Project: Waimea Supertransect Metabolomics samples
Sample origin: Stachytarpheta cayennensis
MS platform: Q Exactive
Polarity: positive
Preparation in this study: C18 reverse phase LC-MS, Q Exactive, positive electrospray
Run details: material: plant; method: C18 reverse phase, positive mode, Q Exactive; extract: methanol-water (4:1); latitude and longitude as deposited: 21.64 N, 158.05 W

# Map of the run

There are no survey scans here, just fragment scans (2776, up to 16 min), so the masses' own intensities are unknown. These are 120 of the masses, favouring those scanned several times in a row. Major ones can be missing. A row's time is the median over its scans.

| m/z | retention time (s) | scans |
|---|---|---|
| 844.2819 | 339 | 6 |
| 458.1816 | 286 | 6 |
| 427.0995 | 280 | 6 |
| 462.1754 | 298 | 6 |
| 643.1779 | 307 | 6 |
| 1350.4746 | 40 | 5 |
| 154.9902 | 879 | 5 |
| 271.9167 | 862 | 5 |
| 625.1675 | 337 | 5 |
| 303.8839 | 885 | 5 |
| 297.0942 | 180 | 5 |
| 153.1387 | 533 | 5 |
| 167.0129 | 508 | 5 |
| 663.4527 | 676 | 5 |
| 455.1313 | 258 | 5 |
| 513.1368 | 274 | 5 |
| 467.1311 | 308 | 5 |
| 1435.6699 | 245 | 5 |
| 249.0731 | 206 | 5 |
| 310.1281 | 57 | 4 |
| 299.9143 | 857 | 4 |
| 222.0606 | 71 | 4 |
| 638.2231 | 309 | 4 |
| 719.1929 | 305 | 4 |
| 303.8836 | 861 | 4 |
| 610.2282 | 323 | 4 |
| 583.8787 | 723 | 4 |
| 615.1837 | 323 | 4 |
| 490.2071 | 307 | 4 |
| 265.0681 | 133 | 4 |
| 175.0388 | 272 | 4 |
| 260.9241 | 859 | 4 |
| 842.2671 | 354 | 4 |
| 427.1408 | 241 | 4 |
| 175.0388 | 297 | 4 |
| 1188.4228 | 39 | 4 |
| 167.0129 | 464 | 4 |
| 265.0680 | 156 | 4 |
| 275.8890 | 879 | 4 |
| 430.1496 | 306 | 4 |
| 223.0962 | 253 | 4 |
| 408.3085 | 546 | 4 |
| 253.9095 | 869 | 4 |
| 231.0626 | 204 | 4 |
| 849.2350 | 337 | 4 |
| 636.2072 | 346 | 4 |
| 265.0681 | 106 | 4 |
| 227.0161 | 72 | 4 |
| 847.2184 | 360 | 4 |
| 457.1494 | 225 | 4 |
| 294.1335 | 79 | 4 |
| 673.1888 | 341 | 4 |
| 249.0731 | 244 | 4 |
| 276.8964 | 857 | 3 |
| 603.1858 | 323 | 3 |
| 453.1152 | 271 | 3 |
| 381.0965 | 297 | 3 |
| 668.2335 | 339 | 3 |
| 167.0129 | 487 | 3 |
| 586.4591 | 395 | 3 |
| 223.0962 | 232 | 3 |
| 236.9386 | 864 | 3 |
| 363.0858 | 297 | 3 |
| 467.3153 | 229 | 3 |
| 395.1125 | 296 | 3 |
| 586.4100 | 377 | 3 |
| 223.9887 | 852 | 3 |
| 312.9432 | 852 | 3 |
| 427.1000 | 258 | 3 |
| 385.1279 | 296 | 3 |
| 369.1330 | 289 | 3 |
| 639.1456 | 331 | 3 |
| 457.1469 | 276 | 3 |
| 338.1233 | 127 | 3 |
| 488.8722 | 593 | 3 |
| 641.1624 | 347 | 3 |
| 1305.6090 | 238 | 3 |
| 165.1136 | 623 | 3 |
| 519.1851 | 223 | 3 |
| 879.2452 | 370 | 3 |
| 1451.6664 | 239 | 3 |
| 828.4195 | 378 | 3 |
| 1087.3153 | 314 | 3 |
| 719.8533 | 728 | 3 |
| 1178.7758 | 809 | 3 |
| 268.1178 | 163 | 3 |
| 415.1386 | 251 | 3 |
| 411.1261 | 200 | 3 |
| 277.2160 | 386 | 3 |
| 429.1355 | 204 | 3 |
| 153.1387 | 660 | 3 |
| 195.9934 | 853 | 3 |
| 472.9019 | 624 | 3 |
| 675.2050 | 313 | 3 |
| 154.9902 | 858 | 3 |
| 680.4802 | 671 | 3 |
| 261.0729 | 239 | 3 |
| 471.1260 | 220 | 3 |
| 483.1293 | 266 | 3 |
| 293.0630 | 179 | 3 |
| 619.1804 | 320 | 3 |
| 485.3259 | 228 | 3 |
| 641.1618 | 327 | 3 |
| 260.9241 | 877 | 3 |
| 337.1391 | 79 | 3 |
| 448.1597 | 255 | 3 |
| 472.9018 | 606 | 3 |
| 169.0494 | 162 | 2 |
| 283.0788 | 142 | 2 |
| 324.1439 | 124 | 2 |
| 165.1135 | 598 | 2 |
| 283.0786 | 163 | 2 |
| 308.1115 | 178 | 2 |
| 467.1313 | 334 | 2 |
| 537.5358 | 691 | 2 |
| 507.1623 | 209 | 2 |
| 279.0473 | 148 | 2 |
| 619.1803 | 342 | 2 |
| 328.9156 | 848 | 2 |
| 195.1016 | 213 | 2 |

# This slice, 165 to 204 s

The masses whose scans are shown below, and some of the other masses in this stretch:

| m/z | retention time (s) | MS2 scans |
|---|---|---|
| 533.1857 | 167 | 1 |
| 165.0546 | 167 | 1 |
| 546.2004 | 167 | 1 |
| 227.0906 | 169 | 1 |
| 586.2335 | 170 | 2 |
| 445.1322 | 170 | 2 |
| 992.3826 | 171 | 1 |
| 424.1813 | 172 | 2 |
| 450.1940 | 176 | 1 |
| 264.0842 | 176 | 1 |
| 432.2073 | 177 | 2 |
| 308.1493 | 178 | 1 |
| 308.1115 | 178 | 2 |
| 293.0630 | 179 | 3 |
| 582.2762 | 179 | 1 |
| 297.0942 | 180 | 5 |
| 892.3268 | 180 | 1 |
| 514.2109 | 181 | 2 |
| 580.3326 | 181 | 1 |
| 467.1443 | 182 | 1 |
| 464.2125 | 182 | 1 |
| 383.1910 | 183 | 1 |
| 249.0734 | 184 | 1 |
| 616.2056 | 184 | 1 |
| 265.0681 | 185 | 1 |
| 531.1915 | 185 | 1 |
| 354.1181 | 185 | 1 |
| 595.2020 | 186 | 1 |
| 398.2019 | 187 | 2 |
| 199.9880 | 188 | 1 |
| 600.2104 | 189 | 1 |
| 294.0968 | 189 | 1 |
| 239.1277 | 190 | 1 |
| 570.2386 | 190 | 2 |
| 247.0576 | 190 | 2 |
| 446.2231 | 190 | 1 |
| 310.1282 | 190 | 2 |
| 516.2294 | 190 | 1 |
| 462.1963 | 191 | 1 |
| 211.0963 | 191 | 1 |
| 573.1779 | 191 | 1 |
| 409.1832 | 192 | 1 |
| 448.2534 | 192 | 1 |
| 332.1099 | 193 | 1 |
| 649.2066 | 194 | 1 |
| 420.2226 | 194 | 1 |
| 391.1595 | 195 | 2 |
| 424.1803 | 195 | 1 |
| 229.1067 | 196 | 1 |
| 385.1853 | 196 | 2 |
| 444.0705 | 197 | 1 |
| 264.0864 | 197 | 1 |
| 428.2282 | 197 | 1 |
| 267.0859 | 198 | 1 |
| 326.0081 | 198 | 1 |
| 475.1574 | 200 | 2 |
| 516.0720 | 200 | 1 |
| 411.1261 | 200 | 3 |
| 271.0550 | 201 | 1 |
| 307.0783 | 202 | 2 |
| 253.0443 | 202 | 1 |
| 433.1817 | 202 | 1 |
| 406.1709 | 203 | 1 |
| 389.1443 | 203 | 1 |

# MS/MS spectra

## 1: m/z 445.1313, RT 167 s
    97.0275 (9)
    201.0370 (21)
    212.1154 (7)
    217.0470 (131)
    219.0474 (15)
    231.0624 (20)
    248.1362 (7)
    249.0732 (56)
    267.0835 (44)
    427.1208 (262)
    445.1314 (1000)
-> Ion C17H26NaO12+, likely [M+Na]+ of C17H26O12; structure open. Likely class: Prenol lipids.

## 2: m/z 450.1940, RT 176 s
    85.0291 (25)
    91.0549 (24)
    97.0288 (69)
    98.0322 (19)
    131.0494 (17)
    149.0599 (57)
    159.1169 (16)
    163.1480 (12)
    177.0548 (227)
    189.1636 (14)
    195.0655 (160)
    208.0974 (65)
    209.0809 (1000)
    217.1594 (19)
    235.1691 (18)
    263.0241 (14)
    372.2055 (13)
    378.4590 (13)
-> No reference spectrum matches. Formula candidates: C23H32NO6S+ 0.45. Low-mass fragments fit 97.0288 C5H5O2+.

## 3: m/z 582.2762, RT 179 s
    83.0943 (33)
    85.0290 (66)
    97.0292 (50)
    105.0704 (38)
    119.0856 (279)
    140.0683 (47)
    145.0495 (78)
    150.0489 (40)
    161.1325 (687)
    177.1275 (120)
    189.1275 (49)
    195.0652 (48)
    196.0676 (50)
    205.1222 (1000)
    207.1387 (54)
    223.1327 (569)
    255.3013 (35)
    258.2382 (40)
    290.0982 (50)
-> Ion C25H44NO14+, likely [M+NH4]+ of C25H40O14; structure open.

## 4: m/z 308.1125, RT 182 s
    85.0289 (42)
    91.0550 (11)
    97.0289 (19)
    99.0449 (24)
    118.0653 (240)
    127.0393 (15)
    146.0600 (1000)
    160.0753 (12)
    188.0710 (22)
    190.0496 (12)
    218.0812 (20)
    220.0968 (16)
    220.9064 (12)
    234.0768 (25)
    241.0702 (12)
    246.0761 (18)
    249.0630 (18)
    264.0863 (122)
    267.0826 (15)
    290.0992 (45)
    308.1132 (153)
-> The ion is C15H18NO6+.

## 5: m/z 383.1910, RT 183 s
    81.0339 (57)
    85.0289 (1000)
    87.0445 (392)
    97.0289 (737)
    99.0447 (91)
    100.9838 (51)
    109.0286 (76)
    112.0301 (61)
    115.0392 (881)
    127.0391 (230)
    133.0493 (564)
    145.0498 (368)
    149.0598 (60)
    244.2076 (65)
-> Ion C16H31O10+, likely [M+H]+ of C16H30O10; structure open.

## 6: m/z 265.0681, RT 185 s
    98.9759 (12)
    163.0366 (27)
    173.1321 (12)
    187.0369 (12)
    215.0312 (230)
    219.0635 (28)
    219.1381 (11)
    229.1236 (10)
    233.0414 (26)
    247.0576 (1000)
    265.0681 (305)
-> Ion formula probably C11H14NaO6+.
Candidates for C11H14O6 [M+Na]+, with the chance of each:
11% COC(=O)C1=COC(O)C2C(CO)=CCC12O (in silico)
6% COC(=O)C1=COC(O)=C2C(C)(O)CCC12O
6% COC(=O)C1=COC(O)C2C(C)=CC(O)C12O
5% COC(=O)C1=COC(O)C2C1C=CC2(O)CO
72% not listed

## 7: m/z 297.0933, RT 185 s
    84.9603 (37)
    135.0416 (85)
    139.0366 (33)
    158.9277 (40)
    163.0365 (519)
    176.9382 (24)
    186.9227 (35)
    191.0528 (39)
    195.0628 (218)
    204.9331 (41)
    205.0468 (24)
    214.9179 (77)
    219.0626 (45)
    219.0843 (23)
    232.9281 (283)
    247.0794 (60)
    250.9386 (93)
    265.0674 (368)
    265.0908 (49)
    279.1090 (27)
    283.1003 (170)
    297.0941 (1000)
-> Ion formula probably C12H18NaO7+. A better scan would help confirm this.

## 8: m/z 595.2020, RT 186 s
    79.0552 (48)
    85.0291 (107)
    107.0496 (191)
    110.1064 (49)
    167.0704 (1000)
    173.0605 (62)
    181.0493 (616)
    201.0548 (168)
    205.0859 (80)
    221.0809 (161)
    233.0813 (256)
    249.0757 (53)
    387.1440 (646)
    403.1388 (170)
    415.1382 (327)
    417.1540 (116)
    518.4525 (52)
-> The ion is C28H35O14+. Likely class: Lignan glycosides.

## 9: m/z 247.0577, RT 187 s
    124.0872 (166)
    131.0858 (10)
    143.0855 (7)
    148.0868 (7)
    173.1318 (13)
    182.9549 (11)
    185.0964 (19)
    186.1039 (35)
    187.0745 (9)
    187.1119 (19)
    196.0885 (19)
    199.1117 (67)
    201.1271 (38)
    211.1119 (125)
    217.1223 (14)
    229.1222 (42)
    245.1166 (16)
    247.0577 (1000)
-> The ion is C11H12NaO5+. A better scan would help confirm this.

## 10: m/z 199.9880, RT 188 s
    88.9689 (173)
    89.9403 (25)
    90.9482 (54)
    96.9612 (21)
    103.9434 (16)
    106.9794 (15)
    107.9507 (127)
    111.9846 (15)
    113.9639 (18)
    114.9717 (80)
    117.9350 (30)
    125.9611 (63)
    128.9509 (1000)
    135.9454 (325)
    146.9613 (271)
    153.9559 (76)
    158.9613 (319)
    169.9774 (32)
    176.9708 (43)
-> Likely inorganic or metal-containing ion.

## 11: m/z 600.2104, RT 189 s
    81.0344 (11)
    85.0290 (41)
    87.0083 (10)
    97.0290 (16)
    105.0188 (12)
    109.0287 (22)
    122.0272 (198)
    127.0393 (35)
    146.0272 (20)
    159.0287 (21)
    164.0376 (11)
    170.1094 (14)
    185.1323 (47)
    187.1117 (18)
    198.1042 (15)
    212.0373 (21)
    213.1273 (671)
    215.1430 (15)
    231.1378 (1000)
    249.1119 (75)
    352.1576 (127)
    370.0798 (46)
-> Ion formula probably C27H38NO12S+.

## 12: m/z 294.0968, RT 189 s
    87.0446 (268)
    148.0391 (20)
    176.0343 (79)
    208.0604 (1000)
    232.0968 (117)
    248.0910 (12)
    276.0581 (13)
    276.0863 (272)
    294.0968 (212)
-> Assigned ions: 276.0863 C14H14NO5+, 232.0968 C13H14NO3+, 208.0604 C10H10NO4+, 176.0343 C9H6NO3+, 87.0446 C4H7O2+. Ion C14H16NO6+, likely [M+H]+ of C14H15NO6; structure open.

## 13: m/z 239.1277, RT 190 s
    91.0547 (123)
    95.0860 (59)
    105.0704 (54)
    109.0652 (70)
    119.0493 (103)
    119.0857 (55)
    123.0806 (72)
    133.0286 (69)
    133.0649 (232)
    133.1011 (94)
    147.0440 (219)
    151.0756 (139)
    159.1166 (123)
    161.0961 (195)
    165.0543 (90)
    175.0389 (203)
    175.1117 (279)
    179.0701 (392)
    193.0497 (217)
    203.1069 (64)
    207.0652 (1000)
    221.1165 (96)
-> Assigned product ions: 179.0701 C10H11O3+, 175.1117 C12H15O+. The ion is C13H19O4+. Some main peaks are unassigned, so the spectrum may be mixed.

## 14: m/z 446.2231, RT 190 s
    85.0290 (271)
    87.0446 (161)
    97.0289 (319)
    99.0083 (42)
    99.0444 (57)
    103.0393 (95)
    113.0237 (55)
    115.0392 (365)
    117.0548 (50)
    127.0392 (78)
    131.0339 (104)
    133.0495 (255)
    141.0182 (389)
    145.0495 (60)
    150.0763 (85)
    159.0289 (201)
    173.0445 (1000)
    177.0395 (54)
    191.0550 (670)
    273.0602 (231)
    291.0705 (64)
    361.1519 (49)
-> Ion formula probably C17H36NO12+. This ion alone may not settle the call.

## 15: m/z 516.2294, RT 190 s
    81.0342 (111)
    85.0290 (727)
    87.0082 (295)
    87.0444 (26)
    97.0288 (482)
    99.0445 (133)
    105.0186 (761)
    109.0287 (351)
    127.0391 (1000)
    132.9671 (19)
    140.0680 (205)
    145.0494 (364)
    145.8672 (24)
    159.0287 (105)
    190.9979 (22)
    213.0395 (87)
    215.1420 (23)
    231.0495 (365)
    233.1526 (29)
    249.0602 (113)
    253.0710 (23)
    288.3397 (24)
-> Fragments: 127.0391 C6H7O3+, 105.0186 C3H5O4+, 85.0290 C4H5O2+. Ion C20H38NO14+, likely [M+NH4]+ of C20H34O14; structure open.

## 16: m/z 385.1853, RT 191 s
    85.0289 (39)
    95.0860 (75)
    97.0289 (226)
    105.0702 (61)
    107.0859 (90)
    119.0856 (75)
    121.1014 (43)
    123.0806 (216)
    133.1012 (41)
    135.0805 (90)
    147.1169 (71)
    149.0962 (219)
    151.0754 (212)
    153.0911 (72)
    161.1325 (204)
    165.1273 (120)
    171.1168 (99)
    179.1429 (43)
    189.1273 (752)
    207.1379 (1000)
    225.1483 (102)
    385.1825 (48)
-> Ion C19H29O8+, likely [M+H]+ of C19H28O8; structure open.

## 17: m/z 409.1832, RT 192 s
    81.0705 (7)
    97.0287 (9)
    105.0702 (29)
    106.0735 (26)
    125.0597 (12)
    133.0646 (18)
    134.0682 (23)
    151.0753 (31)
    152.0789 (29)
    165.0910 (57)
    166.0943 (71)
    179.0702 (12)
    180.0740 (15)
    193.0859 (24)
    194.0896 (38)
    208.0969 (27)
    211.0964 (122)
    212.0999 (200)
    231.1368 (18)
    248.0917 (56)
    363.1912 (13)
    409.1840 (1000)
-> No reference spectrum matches. No confident formula. Low-mass fragments fit 133.0646 C9H9O+, 125.0597 C7H9O2+, 105.0702 C8H9+.

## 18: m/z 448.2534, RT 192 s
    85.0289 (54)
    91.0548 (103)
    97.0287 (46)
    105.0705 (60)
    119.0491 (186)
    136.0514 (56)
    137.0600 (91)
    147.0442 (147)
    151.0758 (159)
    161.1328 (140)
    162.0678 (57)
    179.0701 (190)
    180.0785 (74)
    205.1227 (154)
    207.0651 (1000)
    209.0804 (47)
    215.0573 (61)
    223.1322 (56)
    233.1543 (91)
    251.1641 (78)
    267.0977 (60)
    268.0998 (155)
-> Ion formula probably C21H38NO9+. This ion alone may not settle the call.

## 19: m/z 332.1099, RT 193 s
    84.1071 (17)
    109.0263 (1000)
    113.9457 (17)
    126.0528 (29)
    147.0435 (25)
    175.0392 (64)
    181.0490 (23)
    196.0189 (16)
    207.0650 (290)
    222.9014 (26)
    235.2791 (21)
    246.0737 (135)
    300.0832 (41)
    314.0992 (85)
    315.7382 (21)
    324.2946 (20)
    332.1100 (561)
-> Ion C15H19NNaO6+, likely [M+Na]+ of C15H19NO6; structure open.
Candidates for C15H19NO6 [M+Na]+, with the chance of each:
18% COc1cc(C=CC(=O)NCCCC(=O)O)cc(OC)c1O (in silico)
82% not listed

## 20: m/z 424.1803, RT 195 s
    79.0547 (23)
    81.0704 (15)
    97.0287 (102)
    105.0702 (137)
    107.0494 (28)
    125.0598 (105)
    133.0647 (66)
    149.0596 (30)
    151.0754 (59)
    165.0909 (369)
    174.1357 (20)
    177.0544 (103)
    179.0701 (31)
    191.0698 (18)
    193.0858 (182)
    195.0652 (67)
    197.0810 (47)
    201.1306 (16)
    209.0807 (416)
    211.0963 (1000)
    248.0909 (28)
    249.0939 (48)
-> Ion formula probably C17H30NO11+.

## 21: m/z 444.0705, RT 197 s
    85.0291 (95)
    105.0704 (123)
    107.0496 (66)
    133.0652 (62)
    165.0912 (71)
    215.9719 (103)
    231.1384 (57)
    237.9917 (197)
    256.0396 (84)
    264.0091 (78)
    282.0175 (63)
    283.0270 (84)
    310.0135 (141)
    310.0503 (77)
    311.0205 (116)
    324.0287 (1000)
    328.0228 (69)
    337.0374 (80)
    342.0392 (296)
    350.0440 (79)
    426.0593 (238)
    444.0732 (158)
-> Reads as iron adduct ion (FeC17H24O10+).

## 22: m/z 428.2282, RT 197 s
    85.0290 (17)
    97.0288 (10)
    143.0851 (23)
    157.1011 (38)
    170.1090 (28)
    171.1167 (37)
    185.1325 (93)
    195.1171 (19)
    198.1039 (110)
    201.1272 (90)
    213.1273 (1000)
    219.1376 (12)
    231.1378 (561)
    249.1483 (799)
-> [M+NH4]+ of C21H30O8; a weak lead is Pteroside D, Cc1cc2c(c(C)c1CCOC1OC(CO)C(O)C(O)C1O)C(=O)C(C)(C)C2O or something close to it.
Candidates for C21H30O8 [M+NH4]+, with the chance of each:
31% Pteroside D, Cc1cc2c(c(C)c1CCOC1OC(CO)C(O)C(O)C1O)C(=O)C(C)(C)C2O
24% Pteroside A, Cc1cc2c(c(C)c1CCOC1OC(CO)C(O)C(O)C1O)C(=O)C(C)(CO)C2
4% Cc1cc2c(c(CO)c1CCOC1OC(CO)C(O)C(O)C1O)C(=O)C(C)C2C
41% not listed

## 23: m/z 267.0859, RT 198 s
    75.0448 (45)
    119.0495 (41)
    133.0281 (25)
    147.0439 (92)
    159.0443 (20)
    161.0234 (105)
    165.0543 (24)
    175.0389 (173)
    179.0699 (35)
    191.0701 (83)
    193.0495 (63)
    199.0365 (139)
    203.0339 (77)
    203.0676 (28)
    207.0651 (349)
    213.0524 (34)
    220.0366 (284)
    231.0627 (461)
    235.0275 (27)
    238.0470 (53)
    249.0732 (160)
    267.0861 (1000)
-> Ion formula probably C13H15O6+.

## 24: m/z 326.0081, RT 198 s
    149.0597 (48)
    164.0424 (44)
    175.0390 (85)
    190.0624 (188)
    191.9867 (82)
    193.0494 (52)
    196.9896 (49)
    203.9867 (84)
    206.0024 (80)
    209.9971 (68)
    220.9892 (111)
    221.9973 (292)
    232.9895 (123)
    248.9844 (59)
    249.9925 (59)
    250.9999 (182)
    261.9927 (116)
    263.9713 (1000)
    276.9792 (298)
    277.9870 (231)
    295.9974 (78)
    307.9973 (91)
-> Likely metal adduct ion.

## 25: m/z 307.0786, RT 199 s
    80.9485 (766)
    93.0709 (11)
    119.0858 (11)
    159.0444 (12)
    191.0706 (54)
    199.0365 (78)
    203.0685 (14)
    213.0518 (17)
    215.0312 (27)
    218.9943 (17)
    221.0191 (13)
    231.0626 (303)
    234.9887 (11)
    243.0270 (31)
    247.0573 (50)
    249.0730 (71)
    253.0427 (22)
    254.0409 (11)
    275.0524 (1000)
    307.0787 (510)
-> Ion C13H16NaO7+, likely [M+Na]+ of C13H16O7; structure open.

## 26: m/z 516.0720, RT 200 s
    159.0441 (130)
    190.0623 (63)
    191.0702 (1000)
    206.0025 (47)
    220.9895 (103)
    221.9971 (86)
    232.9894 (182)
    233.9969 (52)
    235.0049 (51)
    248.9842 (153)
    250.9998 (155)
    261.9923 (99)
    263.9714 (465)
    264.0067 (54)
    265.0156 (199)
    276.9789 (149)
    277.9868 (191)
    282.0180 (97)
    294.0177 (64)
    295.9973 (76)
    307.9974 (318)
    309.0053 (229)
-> Likely metal adduct ion.

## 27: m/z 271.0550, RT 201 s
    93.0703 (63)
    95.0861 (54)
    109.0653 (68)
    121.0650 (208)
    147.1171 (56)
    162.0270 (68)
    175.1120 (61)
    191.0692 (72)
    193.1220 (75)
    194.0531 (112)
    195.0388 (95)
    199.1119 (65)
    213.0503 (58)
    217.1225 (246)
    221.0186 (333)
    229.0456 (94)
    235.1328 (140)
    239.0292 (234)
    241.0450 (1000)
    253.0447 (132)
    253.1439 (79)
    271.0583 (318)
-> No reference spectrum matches. Formula candidates: C13H16ClO2S+ 0.34; C12H16O3PS+ 0.11. Losses from the precursor: H2O to 253.0447, CH2O to 241.0450, CH4O to 239.0292.

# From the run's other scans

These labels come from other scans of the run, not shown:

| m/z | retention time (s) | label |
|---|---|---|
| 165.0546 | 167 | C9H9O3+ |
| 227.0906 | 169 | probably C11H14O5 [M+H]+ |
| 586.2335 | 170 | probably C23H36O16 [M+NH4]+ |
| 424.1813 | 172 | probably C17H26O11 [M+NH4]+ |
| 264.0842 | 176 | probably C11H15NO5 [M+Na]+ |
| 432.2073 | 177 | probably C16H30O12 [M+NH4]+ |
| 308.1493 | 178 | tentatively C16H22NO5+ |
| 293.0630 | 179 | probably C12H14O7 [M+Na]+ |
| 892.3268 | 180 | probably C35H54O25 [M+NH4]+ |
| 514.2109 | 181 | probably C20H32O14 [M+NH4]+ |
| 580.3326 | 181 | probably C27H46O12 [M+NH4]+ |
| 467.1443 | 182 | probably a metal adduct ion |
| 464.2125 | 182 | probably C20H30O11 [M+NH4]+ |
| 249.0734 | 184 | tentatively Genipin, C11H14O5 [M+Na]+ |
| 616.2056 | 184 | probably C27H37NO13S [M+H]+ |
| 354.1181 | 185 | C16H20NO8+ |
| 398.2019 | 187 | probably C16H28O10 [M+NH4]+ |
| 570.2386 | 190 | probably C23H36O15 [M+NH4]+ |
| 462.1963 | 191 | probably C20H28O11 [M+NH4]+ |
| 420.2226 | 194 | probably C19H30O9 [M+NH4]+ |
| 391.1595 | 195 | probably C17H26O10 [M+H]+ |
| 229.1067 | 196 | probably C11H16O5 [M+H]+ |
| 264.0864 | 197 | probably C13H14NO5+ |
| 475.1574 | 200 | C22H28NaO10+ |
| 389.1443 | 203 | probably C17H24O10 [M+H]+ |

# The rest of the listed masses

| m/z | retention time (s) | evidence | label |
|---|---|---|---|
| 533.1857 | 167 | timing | probably [M+H-2H2O]+ of the molecule that gives 586.2335 (C23H36O16) |
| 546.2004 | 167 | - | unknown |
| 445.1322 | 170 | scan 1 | probably C17H26O12 [M+Na]+ |
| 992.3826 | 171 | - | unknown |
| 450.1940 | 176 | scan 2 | unknown |
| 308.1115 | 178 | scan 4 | C15H18NO6+ |
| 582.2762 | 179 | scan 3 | probably C25H40O14 [M+NH4]+ |
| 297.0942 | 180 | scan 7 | tentatively C12H18NaO7+ |
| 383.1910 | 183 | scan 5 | probably C16H30O10 [M+H]+ |
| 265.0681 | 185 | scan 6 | tentatively C11H14NaO6+ |
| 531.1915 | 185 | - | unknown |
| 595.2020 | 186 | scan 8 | C28H35O14+ |
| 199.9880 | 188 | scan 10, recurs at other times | probably an inorganic or metal-containing ion (perhaps background, or a peak's tail) |
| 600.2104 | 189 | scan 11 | tentatively C27H38NO12S+ |
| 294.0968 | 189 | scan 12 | probably C14H15NO6 [M+H]+ |
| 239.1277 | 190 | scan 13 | probably C13H19O4+ (the spectrum may be mixed) |
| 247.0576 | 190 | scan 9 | probably C11H12NaO5+ |
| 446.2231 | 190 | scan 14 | tentatively C17H36NO12+ |
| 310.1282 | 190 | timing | probably [M+H]+ of the molecule that gives 332.1099 (C15H19NO6) |
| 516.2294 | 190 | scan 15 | probably C20H34O14 [M+NH4]+ |
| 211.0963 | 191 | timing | probably [M+H-H2O]+ of the molecule that gives 229.1067 (C11H16O5) |
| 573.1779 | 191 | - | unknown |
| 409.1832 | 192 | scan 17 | unknown |
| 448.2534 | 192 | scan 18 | tentatively C21H38NO9+ |
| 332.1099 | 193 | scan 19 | probably C15H19NO6 [M+Na]+ |
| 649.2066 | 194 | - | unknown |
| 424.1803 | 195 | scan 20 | tentatively C17H30NO11+ |
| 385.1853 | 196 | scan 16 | probably C19H28O8 [M+H]+ |
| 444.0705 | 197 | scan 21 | probably an iron adduct ion |
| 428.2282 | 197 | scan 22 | tentatively Pteroside D or an isomer, C21H30O8 [M+NH4]+ |
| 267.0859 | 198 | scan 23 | tentatively C13H15O6+ |
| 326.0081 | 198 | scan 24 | probably a metal adduct ion |
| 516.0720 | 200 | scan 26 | probably a metal adduct ion |
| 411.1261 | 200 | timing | probably [M+Na]+ of the molecule that gives 389.1443 (C17H24O10) |
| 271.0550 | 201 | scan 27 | unknown |
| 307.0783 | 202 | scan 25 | probably C13H16O7 [M+Na]+ |
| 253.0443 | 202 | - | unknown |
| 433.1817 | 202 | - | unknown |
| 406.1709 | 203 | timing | probably [M+NH4]+ of the molecule that gives 389.1443 (C17H24O10) |

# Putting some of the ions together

- At 170 s, 2 masses probably come from one molecule, C23H36O16: 586.2335 [M+NH4]+ and 533.1857 [M+H-2H2O]+.
- At 193 s, 2 masses probably come from one molecule, C15H19NO6: 332.1099 [M+Na]+ and 310.1282 [M+H]+.
- At 196 s, 2 masses probably come from one molecule, C11H16O5: 229.1067 [M+H]+ and 211.0963 [M+H-H2O]+.
- At 203 s, 3 masses probably come from one molecule, C17H24O10: 389.1443 [M+H]+, 411.1261 [M+Na]+ and 406.1709 [M+NH4]+.